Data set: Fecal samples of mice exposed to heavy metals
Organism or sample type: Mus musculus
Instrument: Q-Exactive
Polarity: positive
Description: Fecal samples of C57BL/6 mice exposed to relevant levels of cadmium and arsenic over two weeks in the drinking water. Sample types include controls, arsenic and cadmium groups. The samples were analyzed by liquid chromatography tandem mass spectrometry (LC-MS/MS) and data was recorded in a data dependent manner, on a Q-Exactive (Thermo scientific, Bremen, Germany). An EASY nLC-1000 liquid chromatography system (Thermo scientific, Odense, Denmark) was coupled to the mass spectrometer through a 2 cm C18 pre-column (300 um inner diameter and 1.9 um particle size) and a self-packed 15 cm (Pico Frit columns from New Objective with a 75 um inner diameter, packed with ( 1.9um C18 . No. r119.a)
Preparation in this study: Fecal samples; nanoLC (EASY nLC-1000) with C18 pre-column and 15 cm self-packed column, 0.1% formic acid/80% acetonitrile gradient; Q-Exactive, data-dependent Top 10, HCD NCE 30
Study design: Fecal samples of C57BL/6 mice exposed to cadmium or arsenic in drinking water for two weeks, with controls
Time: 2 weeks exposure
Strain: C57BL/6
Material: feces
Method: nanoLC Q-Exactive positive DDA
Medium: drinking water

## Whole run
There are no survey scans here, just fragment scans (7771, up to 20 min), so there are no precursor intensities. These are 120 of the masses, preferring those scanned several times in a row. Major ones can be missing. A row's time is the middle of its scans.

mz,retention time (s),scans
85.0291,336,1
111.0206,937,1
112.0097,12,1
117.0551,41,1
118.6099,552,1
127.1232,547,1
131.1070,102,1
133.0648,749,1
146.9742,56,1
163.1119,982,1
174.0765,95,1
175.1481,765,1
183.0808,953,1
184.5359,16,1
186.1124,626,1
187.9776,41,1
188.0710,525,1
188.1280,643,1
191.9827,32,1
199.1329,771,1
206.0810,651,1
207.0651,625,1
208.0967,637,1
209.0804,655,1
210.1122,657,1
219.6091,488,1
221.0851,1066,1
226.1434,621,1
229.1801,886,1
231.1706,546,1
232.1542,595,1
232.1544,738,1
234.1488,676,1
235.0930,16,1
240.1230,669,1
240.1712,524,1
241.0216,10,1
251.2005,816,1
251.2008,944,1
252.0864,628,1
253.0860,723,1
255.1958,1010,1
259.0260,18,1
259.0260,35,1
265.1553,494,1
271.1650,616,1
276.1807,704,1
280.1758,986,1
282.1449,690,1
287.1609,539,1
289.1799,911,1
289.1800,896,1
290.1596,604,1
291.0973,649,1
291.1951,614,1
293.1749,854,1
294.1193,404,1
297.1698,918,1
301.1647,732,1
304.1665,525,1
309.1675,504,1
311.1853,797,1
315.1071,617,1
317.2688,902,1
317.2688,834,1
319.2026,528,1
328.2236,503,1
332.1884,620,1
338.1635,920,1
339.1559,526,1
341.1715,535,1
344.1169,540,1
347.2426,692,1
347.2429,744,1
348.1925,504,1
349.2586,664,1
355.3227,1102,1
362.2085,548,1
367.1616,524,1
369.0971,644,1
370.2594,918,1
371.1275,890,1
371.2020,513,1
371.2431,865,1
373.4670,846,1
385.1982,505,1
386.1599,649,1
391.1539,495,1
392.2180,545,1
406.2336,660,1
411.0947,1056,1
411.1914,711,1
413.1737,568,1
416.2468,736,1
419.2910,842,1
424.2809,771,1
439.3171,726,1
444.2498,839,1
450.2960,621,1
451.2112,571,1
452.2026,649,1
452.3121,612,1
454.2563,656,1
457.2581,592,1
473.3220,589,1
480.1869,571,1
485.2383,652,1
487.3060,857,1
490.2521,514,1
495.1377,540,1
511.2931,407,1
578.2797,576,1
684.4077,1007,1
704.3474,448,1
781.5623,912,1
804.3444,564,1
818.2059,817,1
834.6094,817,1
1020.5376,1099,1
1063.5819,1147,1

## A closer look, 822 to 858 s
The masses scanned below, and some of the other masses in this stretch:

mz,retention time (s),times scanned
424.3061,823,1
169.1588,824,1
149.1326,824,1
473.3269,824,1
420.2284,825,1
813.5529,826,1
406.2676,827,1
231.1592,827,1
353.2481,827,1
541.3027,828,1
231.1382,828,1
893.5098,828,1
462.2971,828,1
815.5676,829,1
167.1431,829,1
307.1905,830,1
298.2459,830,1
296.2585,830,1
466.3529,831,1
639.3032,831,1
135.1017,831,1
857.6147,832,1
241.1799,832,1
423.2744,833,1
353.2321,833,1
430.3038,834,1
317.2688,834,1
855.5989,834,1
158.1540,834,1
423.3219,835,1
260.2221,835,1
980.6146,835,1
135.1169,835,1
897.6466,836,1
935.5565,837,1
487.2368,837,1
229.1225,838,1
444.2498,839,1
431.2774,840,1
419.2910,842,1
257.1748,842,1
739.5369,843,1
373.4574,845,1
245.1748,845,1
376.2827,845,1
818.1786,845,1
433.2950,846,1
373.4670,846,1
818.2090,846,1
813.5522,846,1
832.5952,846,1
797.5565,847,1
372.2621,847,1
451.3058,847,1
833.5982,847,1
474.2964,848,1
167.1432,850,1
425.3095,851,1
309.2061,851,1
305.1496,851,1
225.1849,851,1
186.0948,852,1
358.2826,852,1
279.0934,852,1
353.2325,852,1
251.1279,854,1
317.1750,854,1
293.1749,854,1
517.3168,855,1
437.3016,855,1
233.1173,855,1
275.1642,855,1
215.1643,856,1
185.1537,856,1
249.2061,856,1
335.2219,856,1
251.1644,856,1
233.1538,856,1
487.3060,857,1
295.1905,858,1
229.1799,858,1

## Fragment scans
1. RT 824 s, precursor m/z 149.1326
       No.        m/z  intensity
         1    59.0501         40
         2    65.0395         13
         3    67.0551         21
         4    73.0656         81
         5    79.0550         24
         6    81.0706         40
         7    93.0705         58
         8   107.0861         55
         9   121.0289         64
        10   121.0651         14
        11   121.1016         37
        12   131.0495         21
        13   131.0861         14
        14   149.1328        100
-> Ion formula C11H17+; adduct and structure open. (p = 1.00).
Annotated peaks:
- 149.1328 precursor
- 121.1016 C9H13+ loss of C2H4
- 107.0861 C8H11+ loss of C3H6
- 93.0705 C7H9+ loss of C4H8
- 81.0706 C6H9+ loss of C5H8
- 79.0550 C6H7+ loss of C5H10
- 67.0551 C5H7+ loss of C6H10
- 65.0395 C5H5+ loss of C6H12
Candidates for C11H18O [M+H-H2O]+, with the chance of each:
- Nopol, CC1(C)C2CC=C(CCO)C1C2, p=6%
- 3-[(1S)-4-methylcyclohex-3-en-1-yl]but-2-en-1-ol, CC1=CCC(C(C)=CCO)CC1, p=5%
- not listed, p=89%

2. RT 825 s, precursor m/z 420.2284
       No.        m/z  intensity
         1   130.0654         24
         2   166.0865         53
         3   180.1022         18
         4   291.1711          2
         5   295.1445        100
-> Ion formula probably C25H30N3O3+. (p = 0.61).
Annotated peaks:
- 295.1445 C18H19N2O2+
- 180.1022 C10H14NO2+
- 166.0865 C9H12NO2+
- 130.0654 C9H8N+

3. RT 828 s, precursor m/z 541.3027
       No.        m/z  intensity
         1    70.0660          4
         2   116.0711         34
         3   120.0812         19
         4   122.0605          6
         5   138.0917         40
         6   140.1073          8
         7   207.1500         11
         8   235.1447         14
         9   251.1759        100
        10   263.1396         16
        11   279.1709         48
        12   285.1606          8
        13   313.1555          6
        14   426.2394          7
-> Ion C29H41N4O6+, likely [M+H]+ of C29H40N4O6; structure open. (p = 0.73).
Annotated peaks:
- 426.2394 C24H32N3O4+
- 313.1555 C18H21N2O3+
- 285.1606 C17H21N2O2+
- 279.1709 C15H23N2O3+
- 263.1396 C14H19N2O3+
- 251.1759 C14H23N2O2+
- 235.1447 C13H19N2O2+
- 207.1500 C12H19N2O+
- 140.1073 C8H14NO+
- 138.0917 C8H12NO+
- 122.0605 C7H8NO+
- 120.0812 C8H10N+
- 116.0711 C5H10NO2+
- 70.0660 C4H8N+

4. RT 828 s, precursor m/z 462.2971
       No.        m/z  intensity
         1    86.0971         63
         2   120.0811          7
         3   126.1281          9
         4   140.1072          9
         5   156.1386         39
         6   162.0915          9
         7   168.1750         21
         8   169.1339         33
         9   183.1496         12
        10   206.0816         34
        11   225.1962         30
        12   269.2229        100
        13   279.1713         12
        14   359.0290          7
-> Ion C25H40N3O5+, likely [M+H]+ of C25H39N3O5; structure open. (p = 0.75).
Annotated peaks:
- 279.1713 C15H23N2O3+
- 269.2229 C15H29N2O2+
- 225.1962 C13H25N2O+
- 206.0816 C11H12NO3+
- 183.1496 C10H19N2O+
- 169.1339 C9H17N2O+
- 168.1750 C11H22N+
- 162.0915 C10H12NO+
- 156.1386 C9H18NO+
- 140.1072 C8H14NO+
- 126.1281 C8H16N+
- 120.0811 C8H10N+
- 86.0971 C5H12N+

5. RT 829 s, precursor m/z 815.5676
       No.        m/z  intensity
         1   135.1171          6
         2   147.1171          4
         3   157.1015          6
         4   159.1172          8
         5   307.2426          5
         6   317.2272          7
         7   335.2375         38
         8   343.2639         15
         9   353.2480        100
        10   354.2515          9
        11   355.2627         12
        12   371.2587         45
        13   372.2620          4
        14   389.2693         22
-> Small ions: 159.1172 C12H15+, 157.1015 C12H13+, 135.1171 C10H15+.

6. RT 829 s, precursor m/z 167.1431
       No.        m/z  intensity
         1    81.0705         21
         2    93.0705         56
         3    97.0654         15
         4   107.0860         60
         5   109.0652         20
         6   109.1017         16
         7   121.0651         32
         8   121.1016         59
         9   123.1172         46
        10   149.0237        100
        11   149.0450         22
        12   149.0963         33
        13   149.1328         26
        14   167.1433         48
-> Ion formula C11H19O+; adduct and structure open. (p = 1.00).
Annotated peaks:
- 167.1433 precursor
- 149.1328 C11H17+ loss of H2O
- 123.1172 C9H15+ loss of C2H4O
- 121.1016 C9H13+ loss of C2H6O
- 109.1017 C8H13+ loss of C3H6O
- 109.0652 C7H9O+ loss of C4H10
- 107.0860 C8H11+ loss of C3H8O
- 97.0654 C6H9O+ loss of C5H10
- 93.0705 C7H9+ loss of C4H10O
- 81.0705 C6H9+ loss of C5H10O

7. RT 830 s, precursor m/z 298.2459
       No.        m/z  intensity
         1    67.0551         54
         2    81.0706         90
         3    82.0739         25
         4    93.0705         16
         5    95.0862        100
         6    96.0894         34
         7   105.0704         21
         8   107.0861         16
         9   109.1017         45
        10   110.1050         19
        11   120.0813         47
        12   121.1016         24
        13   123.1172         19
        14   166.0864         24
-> Small ions: 95.0862 C7H11+, 93.0705 C7H9+, 81.0706 C6H9+, 67.0551 C5H7+.

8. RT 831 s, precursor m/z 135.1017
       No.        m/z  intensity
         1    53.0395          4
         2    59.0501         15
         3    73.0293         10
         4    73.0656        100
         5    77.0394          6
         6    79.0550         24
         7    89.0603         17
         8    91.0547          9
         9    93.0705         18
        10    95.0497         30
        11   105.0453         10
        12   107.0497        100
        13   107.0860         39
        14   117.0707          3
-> Ion formula C6H15O3+; adduct and structure open.

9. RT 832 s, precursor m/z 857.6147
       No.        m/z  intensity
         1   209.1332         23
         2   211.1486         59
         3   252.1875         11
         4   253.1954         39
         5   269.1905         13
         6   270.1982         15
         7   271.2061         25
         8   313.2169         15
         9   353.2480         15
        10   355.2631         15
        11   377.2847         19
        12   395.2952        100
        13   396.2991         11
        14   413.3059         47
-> Not annotated.

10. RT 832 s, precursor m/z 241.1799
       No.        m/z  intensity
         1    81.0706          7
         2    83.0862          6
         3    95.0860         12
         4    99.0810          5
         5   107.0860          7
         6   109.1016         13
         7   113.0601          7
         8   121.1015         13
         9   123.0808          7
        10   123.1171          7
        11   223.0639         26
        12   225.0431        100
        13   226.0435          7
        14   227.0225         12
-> Ion C14H25O3+, likely [M+H]+ of C14H24O3; structure open. Some main peaks are unassigned, so the spectrum may be mixed.

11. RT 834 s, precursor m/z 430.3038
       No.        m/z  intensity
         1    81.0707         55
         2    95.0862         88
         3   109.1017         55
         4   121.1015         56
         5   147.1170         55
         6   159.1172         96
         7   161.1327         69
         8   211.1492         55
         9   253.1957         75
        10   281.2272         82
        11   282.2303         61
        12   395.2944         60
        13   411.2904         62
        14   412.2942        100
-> Ion formula probably C27H41O4+. The selected precursor is its M+1 isotope peak. (p = 0.68)

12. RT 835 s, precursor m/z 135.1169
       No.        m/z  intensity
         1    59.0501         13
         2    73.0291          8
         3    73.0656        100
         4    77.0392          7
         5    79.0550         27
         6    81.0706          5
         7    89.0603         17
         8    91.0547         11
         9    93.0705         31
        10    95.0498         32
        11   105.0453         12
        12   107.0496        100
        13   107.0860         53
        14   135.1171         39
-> Ion formula C10H15+; adduct and structure open. Some main peaks are unassigned, so the spectrum may be mixed.

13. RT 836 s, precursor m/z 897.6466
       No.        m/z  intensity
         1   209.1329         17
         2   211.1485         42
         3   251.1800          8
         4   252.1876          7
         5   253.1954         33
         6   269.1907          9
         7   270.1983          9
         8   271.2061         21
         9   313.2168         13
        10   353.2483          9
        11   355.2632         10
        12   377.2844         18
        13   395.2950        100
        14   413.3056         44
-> Ion formula probably C54H89O10+. (p = 0.78).
Annotated peaks:
- 413.3056 C27H41O3+
- 395.2950 C27H39O2+
- 377.2844 C27H37O+
- 355.2632 C24H35O2+
- 353.2483 C24H33O2+
- 313.2168 C21H29O2+
- 271.2061 C19H27O+
- 269.1907 C19H25O+
- 253.1954 C19H25+
- 251.1800 C19H23+
- 211.1485 C16H19+
- 209.1329 C16H17+

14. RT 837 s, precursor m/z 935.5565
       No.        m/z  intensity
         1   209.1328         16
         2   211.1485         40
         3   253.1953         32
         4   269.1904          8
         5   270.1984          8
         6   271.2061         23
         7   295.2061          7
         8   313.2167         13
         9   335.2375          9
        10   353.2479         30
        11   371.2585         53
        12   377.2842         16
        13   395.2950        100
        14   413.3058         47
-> Not annotated.

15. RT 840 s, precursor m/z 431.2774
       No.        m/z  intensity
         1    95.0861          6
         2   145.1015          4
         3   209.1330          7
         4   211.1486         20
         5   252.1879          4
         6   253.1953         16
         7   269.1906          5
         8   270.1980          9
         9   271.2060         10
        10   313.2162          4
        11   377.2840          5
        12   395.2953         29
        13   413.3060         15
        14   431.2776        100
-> Ion formula probably C24H40NaO5+. This ion alone may not settle the call. (p = 0.65).
Annotated peaks:
- 431.2776 precursor
- 271.2060 C19H27O+
- 270.1980 C17H27NaO+•
- 211.1486 C16H19+
- 209.1330 C16H17+
- 145.1015 C11H13+
- 95.0861 C7H11+

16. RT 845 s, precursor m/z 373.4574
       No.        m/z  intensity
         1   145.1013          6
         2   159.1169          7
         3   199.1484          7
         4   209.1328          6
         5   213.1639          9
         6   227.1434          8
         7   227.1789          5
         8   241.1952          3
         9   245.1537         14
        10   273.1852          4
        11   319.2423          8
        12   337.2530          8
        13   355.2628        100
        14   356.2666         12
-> Small ions: 159.1169 C12H15+, 145.1013 C11H13+.

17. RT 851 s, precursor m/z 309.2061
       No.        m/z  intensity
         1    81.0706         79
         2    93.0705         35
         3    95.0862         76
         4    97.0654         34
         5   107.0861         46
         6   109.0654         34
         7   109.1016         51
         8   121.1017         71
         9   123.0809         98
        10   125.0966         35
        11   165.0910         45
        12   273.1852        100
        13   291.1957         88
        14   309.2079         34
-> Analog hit: FA 18:2;O3 | [M+H-2H2O]+ | delta +15.9949 | +O. Ion formula C18H29O4+. The link is tentative.
Annotated peaks:
- 309.2079 precursor
- 291.1957 C18H27O3+ loss of H2O
- 273.1852 C18H25O2+ loss of 2 H2O
- 165.0910 C10H13O2+
- 125.0966 C8H13O+
- 123.0809 C8H11O+
- 121.1017 C9H13+
- 109.1016 C8H13+
- 109.0654 C7H9O+
- 107.0861 C8H11+
- 97.0654 C6H9O+
- 95.0862 C7H11+
- 93.0705 C7H9+
- 81.0706 C6H9+

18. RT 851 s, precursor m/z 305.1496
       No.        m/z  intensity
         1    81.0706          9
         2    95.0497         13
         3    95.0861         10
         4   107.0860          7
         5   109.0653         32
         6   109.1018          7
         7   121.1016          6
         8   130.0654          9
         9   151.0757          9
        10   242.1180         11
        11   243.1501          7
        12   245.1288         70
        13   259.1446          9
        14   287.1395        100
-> Ion C16H21N2O4+, likely [M+H]+ of C16H20N2O4; structure open. (p = 0.88).
Annotated peaks:
- 287.1395 C16H19N2O3+ loss of H2O
- 259.1446 C15H19N2O2+ loss of CH2O2
- 245.1288 C14H17N2O2+ loss of C2H4O2
- 243.1501 C15H19N2O+ loss of CH2O3
- 242.1180 C15H16NO2+ loss of CH5NO2
- 151.0757 C9H11O2+
- 130.0654 C9H8N+
- 121.1016 C9H13+
- 109.1018 C8H13+
- 109.0653 C7H9O+
- 107.0860 C8H11+
- 95.0861 C7H11+
- 95.0497 C6H7O+
- 81.0706 C6H9+
Candidates for C16H20N2O4 [M+H]+, with the chance of each:
- CCC1C(=O)NC(C=C2NC(=O)C(CCC(=O)O)=C2C)=C1C, p=20%
- CCC1=C(C=C2NC(=O)C(CCC(=O)O)=C2C)NC(=O)C1C, p=18%
- CC12OC(=O)C1(C(O)C1C=CCCC1)NC(=O)C2CCC#N, p=5%
- not listed, p=57%

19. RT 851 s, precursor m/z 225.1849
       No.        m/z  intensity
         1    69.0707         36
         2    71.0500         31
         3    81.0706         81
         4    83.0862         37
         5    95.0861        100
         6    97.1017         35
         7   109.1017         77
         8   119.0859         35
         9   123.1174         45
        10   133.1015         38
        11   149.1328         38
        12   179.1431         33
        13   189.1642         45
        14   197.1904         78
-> Ion formula C14H25O2+; adduct and structure open. (p = 1.00).
Annotated peaks:
- 197.1904 C13H25O+ loss of CO
- 189.1642 C14H21+ loss of 2 H2O
- 179.1431 C12H19O+ loss of C2H6O
- 149.1328 C11H17+ loss of C3H8O2
- 123.1174 C9H15+
- 119.0859 C9H11+
- 109.1017 C8H13+
- 97.1017 C7H13+
- 95.0861 C7H11+
- 83.0862 C6H11+
- 81.0706 C6H9+
- 71.0500 C4H7O+
- 69.0707 C5H9+

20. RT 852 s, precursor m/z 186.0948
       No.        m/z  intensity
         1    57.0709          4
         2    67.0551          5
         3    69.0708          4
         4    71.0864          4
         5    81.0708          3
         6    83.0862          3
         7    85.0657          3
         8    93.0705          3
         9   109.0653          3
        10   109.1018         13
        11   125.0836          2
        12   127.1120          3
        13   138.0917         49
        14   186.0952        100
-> Ion formula C9H16NOS+; adduct and structure open. (p = 0.97).
Annotated peaks:
- 186.0952 precursor
- 138.0917 C8H12NO+ loss of CH4S
- 127.1120 C8H15O+ loss of CHNS
- 109.1018 C8H13+ loss of CH3NOS
- 109.0653 C7H9O+ loss of C2H7NS
- 93.0705 C7H9+ loss of C2H7NOS
- 85.0657 C5H9O+
- 83.0862 C6H11+
- 81.0708 C6H9+
- 71.0864 C5H11+
- 69.0708 C5H9+
- 67.0551 C5H7+
- 57.0709 C4H9+

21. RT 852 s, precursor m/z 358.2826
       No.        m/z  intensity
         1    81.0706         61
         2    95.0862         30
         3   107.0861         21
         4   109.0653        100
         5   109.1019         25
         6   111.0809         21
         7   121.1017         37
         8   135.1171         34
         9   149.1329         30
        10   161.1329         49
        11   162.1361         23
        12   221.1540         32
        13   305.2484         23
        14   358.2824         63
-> Small ions: 161.1329 C12H17+, 149.1329 C11H17+, 135.1171 C10H15+, 121.1017 C9H13+, 109.1019 C8H13+, 109.0653 C7H9O+, 107.0861 C8H11+, 95.0862 C7H11+, 81.0706 C6H9+.

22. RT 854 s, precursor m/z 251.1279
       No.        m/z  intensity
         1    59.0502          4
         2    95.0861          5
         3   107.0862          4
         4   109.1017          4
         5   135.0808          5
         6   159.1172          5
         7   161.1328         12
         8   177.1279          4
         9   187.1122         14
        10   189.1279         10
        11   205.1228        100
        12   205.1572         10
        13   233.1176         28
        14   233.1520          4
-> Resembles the [M+H]+ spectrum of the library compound (CC(C(=O)O)=C1CCC2(C)CCC(O)C(C)C2C1=O, m/z 267.1591); the precursor differs by -CH4. So [M+H]+ of C14H18O4. The scaffold is a hypothesis.
Annotated peaks:
- 233.1176 C14H17O3+ loss of H2O
- 205.1228 C13H17O2+ loss of CH2O2
- 189.1279 C13H17O+ loss of CH2O3
- 187.1122 C13H15O+ loss of CH2O2 + H2O
- 177.1279 C12H17O+ loss of C2H2O3
- 161.1328 C12H17+ loss of C2H2O4
- 159.1172 C12H15+ loss of C2H4O4
- 109.1017 C8H13+
- 107.0862 C8H11+
- 95.0861 C7H11+

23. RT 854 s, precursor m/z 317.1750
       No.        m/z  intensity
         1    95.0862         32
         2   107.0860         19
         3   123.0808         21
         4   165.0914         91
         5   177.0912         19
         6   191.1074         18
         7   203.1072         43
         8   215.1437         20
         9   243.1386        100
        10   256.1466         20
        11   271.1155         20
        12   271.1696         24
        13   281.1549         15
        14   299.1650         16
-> Formula C19H24O4 ([M+H]+), rings plus double bonds: 8. No structure assigned.
Annotated peaks:
- 299.1650 C19H23O3+ loss of H2O
- 281.1549 C19H21O2+ loss of 2 H2O
- 271.1696 C18H23O2+ loss of CH2O2
- 256.1466 C17H20O2+•
- 243.1386 C16H19O2+ loss of C3H6O2
- 215.1437 C15H19O+
- 203.1072 C13H15O2+
- 191.1074 C12H15O2+
- 177.0912 C11H13O2+
- 165.0914 C10H13O2+
- 123.0808 C8H11O+
- 107.0860 C8H11+
- 95.0862 C7H11+

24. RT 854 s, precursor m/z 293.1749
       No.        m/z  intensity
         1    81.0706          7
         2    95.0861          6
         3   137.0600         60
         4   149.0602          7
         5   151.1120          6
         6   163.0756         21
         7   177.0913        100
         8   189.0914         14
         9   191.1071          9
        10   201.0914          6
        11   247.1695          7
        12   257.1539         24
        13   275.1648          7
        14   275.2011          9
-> Ion C17H25O4+, likely [M+H]+ of C17H24O4; structure open. (p = 0.95).
Annotated peaks:
- 275.1648 C17H23O3+ loss of H2O
- 257.1539 C17H21O2+ loss of 2 H2O
- 247.1695 C16H23O2+ loss of CH2O2
- 191.1071 C12H15O2+
- 189.0914 C12H13O2+
- 177.0913 C11H13O2+
- 163.0756 C10H11O2+
- 151.1120 C10H15O+
- 149.0602 C9H9O2+
- 137.0600 C8H9O2+
- 95.0861 C7H11+
- 81.0706 C6H9+
Candidates for C17H24O4 [M+H]+, with the chance of each:
- Cc1cc(O)cc2c1OC(C)(CCCC(C)C(=O)O)CC2, p=22%
- Cc1cc(O)cc2c1OC(C)(CCC=C(CO)CO)CC2, p=9%
- not listed, p=69%

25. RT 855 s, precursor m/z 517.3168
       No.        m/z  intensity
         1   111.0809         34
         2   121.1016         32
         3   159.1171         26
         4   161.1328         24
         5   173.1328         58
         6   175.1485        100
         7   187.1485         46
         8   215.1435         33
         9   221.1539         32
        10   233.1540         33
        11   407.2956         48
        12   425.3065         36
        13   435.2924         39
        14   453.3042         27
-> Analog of ilexgeninA (CC1CCC2(C(=O)O)CCC3(C)C(=CCC4C5(C)CCC(O)C(C)(C(=O)O)C5CCC43C)C2C1(C)O); mass difference +13.9793, +O -H2. Ion C30H45O7+, neutral C30H44O7. The link is tentative.
Annotated peaks:
- 453.3042 C29H41O4+ loss of CH2O2 + H2O
- 435.2924 C29H39O3+
- 407.2956 C28H39O2+
- 233.1540 C15H21O2+
- 221.1539 C14H21O2+
- 215.1435 C15H19O+
- 187.1485 C14H19+
- 175.1485 C13H19+
- 173.1328 C13H17+
- 161.1328 C12H17+
- 159.1171 C12H15+
- 121.1016 C9H13+

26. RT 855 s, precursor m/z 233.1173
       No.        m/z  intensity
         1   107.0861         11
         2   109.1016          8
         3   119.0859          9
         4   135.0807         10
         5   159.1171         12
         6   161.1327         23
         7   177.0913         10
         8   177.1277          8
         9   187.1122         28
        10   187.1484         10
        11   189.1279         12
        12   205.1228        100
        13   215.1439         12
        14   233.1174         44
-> Elutes with scan 22, and the two masses fit one molecule, C14H18O4, as [M+H]+ there and [M+H-H2O]+ here. The ion is then C14H17O3+.
Annotated peaks:
- 233.1174 precursor
- 205.1228 C13H17O2+ loss of CO
- 189.1279 C13H17O+ loss of CO2
- 187.1122 C13H15O+ loss of CH2O2
- 177.1277 C12H17O+ loss of C2O2
- 177.0913 C11H13O2+ loss of C3H4O
- 161.1327 C12H17+ loss of C2O3
- 159.1171 C12H15+ loss of C2H2O3
- 135.0807 C9H11O+ loss of C5H6O2
- 119.0859 C9H11+
- 109.1016 C8H13+
- 107.0861 C8H11+

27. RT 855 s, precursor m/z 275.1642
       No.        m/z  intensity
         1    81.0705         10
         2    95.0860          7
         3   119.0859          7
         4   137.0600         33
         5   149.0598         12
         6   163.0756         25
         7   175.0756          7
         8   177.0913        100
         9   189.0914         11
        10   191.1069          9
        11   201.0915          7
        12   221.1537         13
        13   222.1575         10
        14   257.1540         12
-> Elutes with scan 24, and the two masses fit one molecule, C17H24O4, as [M+H]+ there and [M+H-H2O]+ here. The ion is then C17H23O3+.
Annotated peaks:
- 257.1540 C17H21O2+ loss of H2O
- 221.1537 C14H21O2+ loss of C3H2O
- 201.0915 C13H13O2+ loss of C4H10O
- 191.1069 C12H15O2+ loss of C5H8O
- 189.0914 C12H13O2+ loss of C5H10O
- 177.0913 C11H13O2+ loss of C6H10O
- 175.0756 C11H11O2+
- 163.0756 C10H11O2+
- 149.0598 C9H9O2+
- 137.0600 C8H9O2+
- 119.0859 C9H11+
- 95.0860 C7H11+
- 81.0705 C6H9+

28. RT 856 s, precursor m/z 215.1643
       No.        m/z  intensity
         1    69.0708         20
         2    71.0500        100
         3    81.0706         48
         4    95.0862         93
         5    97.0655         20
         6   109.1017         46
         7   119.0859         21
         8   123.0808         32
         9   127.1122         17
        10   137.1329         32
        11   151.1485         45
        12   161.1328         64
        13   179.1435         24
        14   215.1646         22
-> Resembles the [M+H]+ spectrum of 10-Hydroxydecanoic acid (O=C(O)CCCCCCCCCO, m/z 189.1485); the precursor differs by +C2H2. So [M+H]+ of C12H22O3. The formula is firmer than the structure.
Annotated peaks:
- 215.1646 precursor
- 179.1435 C12H19O+ loss of 2 H2O
- 161.1328 C12H17+ loss of 3 H2O
- 137.1329 C10H17+ loss of C2H6O3
- 119.0859 C9H11+
- 109.1017 C8H13+
- 97.0655 C6H9O+
- 95.0862 C7H11+
- 81.0706 C6H9+
- 71.0500 C4H7O+
- 69.0708 C5H9+

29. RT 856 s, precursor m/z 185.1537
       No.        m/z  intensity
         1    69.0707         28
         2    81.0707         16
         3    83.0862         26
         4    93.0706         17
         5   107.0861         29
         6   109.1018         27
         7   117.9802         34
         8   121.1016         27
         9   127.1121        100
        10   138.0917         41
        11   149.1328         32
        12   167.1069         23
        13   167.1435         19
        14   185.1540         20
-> Ion C11H21O2+, likely [M+H]+ of C11H20O2; structure open. (p = 0.94).
Annotated peaks:
- 185.1540 precursor
- 167.1435 C11H19O+ loss of H2O
- 149.1328 C11H17+ loss of 2 H2O
- 127.1121 C8H15O+ loss of C3H6O
- 121.1016 C9H13+
- 109.1018 C8H13+ loss of C3H8O2
- 107.0861 C8H11+
- 93.0706 C7H9+
- 83.0862 C6H11+
- 81.0707 C6H9+
- 69.0707 C5H9+

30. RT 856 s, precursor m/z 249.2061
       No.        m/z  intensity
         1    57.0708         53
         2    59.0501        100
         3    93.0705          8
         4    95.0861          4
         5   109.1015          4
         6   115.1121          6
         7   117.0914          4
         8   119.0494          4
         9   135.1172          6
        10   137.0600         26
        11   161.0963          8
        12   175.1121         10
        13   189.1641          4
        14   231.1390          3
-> Ion C13H29O4+, likely [M+H]+ of C13H28O4; structure open. (p = 0.99). Likely class: Organooxygen compounds.
Annotated peaks:
- 135.1172 C10H15+
- 117.0914 C6H13O2+
- 115.1121 C7H15O+
- 95.0861 C7H11+
- 93.0705 C7H9+
- 59.0501 C3H7O+
- 57.0708 C4H9+

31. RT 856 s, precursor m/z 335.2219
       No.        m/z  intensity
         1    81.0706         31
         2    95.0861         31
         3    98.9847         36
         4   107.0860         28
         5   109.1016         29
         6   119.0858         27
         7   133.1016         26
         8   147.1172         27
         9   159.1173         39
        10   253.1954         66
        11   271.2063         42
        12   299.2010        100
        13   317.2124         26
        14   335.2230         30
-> Ion formula probably C18H32NaO4+. This ion alone may not settle the call. (p = 0.79).
Annotated peaks:
- 335.2230 precursor
- 159.1173 C12H15+
- 147.1172 C11H15+
- 133.1016 C10H13+
- 119.0858 C9H11+
- 109.1016 C8H13+
- 107.0860 C8H11+
- 95.0861 C7H11+
- 81.0706 C6H9+

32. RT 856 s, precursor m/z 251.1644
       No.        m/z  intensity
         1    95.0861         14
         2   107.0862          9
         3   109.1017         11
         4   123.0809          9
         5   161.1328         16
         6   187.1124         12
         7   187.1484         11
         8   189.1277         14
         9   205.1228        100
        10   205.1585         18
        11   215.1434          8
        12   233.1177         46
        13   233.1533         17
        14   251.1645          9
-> Ion C15H23O3+, likely [M+H]+ of C15H22O3; structure open. (p = 0.80).
Annotated peaks:
- 251.1645 precursor
- 233.1533 C15H21O2+ loss of H2O
- 215.1434 C15H19O+ loss of 2 H2O
- 205.1585 C14H21O+ loss of CH2O2
- 205.1228 C13H17O2+ loss of C2H6O
- 189.1277 C13H17O+ loss of C2H6O2
- 187.1484 C14H19+ loss of CH2O2 + H2O
- 187.1124 C13H15O+
- 161.1328 C12H17+ loss of C3H6O3
- 123.0809 C8H11O+
- 109.1017 C8H13+
- 107.0862 C8H11+
- 95.0861 C7H11+

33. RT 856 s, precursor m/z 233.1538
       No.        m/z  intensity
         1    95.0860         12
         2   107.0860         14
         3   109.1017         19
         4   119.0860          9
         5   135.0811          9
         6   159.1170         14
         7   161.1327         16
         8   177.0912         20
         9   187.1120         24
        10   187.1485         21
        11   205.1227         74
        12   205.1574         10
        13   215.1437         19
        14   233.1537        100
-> Ion formula C15H21O2+; adduct and structure open. (p = 1.00).
Annotated peaks:
- 233.1537 precursor
- 215.1437 C15H19O+ loss of H2O
- 205.1227 C13H17O2+ loss of C2H4
- 187.1485 C14H19+ loss of CH2O2
- 187.1120 C13H15O+ loss of C2H6O
- 177.0912 C11H13O2+ loss of C4H8
- 161.1327 C12H17+ loss of C3H4O2
- 159.1170 C12H15+ loss of C3H6O2
- 135.0811 C9H11O+ loss of C6H10O
- 119.0860 C9H11+
- 109.1017 C8H13+
- 107.0860 C8H11+
- 95.0860 C7H11+

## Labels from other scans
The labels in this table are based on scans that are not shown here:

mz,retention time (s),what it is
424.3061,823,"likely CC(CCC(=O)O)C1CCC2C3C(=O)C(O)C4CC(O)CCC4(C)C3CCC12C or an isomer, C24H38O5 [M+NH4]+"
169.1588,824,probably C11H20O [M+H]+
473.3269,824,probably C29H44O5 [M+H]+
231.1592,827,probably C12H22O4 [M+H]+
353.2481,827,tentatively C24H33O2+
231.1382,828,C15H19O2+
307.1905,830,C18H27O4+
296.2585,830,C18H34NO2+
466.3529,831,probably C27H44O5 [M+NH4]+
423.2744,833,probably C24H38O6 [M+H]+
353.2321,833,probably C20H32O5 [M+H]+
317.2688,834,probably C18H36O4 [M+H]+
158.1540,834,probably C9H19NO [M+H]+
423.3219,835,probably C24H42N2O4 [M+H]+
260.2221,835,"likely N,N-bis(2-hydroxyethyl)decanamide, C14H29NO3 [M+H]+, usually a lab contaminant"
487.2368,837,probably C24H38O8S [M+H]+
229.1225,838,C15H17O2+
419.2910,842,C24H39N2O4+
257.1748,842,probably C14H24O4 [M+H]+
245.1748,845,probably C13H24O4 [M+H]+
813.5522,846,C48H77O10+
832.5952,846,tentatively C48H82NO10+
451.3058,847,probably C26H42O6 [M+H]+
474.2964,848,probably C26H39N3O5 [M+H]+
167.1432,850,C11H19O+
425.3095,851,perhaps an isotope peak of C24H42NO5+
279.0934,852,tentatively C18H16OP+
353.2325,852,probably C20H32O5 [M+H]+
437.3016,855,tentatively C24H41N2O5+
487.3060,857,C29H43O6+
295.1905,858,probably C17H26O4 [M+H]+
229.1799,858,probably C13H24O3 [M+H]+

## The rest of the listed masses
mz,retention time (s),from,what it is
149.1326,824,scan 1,C11H17+
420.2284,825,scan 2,tentatively C25H30N3O3+
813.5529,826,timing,probably [2M+H]+ of the molecule that gives 424.3061 (C24H38O5)
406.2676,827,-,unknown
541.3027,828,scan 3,probably C29H40N4O6 [M+H]+
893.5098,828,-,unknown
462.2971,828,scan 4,probably C25H39N3O5 [M+H]+
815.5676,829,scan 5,unknown
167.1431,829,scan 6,C11H19O+
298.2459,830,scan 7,unknown
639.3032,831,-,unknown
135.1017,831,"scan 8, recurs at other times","probably C6H15O3+ (perhaps background, or a peak's tail)"
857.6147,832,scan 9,unknown
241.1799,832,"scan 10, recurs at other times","probably C14H24O3 [M+H]+ (the spectrum may be mixed) (perhaps background, or a peak's tail)"
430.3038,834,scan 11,perhaps an isotope peak of C27H41O4+
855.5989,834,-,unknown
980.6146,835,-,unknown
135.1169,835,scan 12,probably C10H15+ (the spectrum may be mixed)
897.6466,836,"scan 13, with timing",probably [2M+H]+ of the molecule that gives 466.3529 (C27H44O5)
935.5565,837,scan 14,unknown
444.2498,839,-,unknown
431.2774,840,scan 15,tentatively C24H40NaO5+
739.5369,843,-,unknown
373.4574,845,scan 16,unknown
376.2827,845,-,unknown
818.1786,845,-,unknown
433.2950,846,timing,probably [M+H-H2O]+ of the molecule that gives 451.3058 (C26H42O6)
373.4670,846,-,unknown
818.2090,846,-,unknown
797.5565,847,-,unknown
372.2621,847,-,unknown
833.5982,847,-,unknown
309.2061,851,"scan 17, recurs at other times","C18H29O4+ (perhaps background, or a peak's tail)"
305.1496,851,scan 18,probably C16H20N2O4 [M+H]+
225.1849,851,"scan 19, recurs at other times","C14H25O2+ (perhaps background, or a peak's tail)"
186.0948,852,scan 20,C9H16NOS+
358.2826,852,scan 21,unknown
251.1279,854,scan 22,probably C14H18O4 [M+H]+
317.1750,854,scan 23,probably C19H24O4 [M+H]+
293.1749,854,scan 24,probably C17H24O4 [M+H]+
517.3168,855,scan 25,C30H45O7+
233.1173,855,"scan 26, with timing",probably [M+H-H2O]+ of the molecule that gives 251.1279 (C14H18O4)
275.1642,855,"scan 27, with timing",probably [M+H-H2O]+ of the molecule that gives 293.1749 (C17H24O4)
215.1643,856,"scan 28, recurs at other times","probably C12H22O3 [M+H]+ (perhaps background, or a peak's tail)"
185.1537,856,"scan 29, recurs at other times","probably C11H20O2 [M+H]+ (perhaps background, or a peak's tail)"
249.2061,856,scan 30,probably C13H28O4 [M+H]+
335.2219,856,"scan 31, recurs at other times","tentatively C18H32NaO4+ (perhaps background, or a peak's tail)"
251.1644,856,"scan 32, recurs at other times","probably C15H22O3 [M+H]+ (perhaps background, or a peak's tail)"
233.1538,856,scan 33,C15H21O2+

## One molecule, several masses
- At 823 s, 2 masses probably come from one molecule, likely CC(CCC(=O)O)C1CCC2C3C(=O)C(O)C4CC(O)CCC4(C)C3CCC12C or an isomer (C24H38O5): 424.3061 [M+NH4]+ and 813.5529 [2M+H]+.
- At 831 s, 2 masses probably come from one molecule, C27H44O5: 466.3529 [M+NH4]+ and 897.6466 [2M+H]+.
- At 847 s, 2 masses probably come from one molecule, C26H42O6: 451.3058 [M+H]+ and 433.2950 [M+H-H2O]+.
- At 854 s, 2 masses probably come from one molecule, C14H18O4: 251.1279 [M+H]+ and 233.1173 [M+H-H2O]+.
- At 854 s, 2 masses probably come from one molecule, C17H24O4: 293.1749 [M+H]+ and 275.1642 [M+H-H2O]+.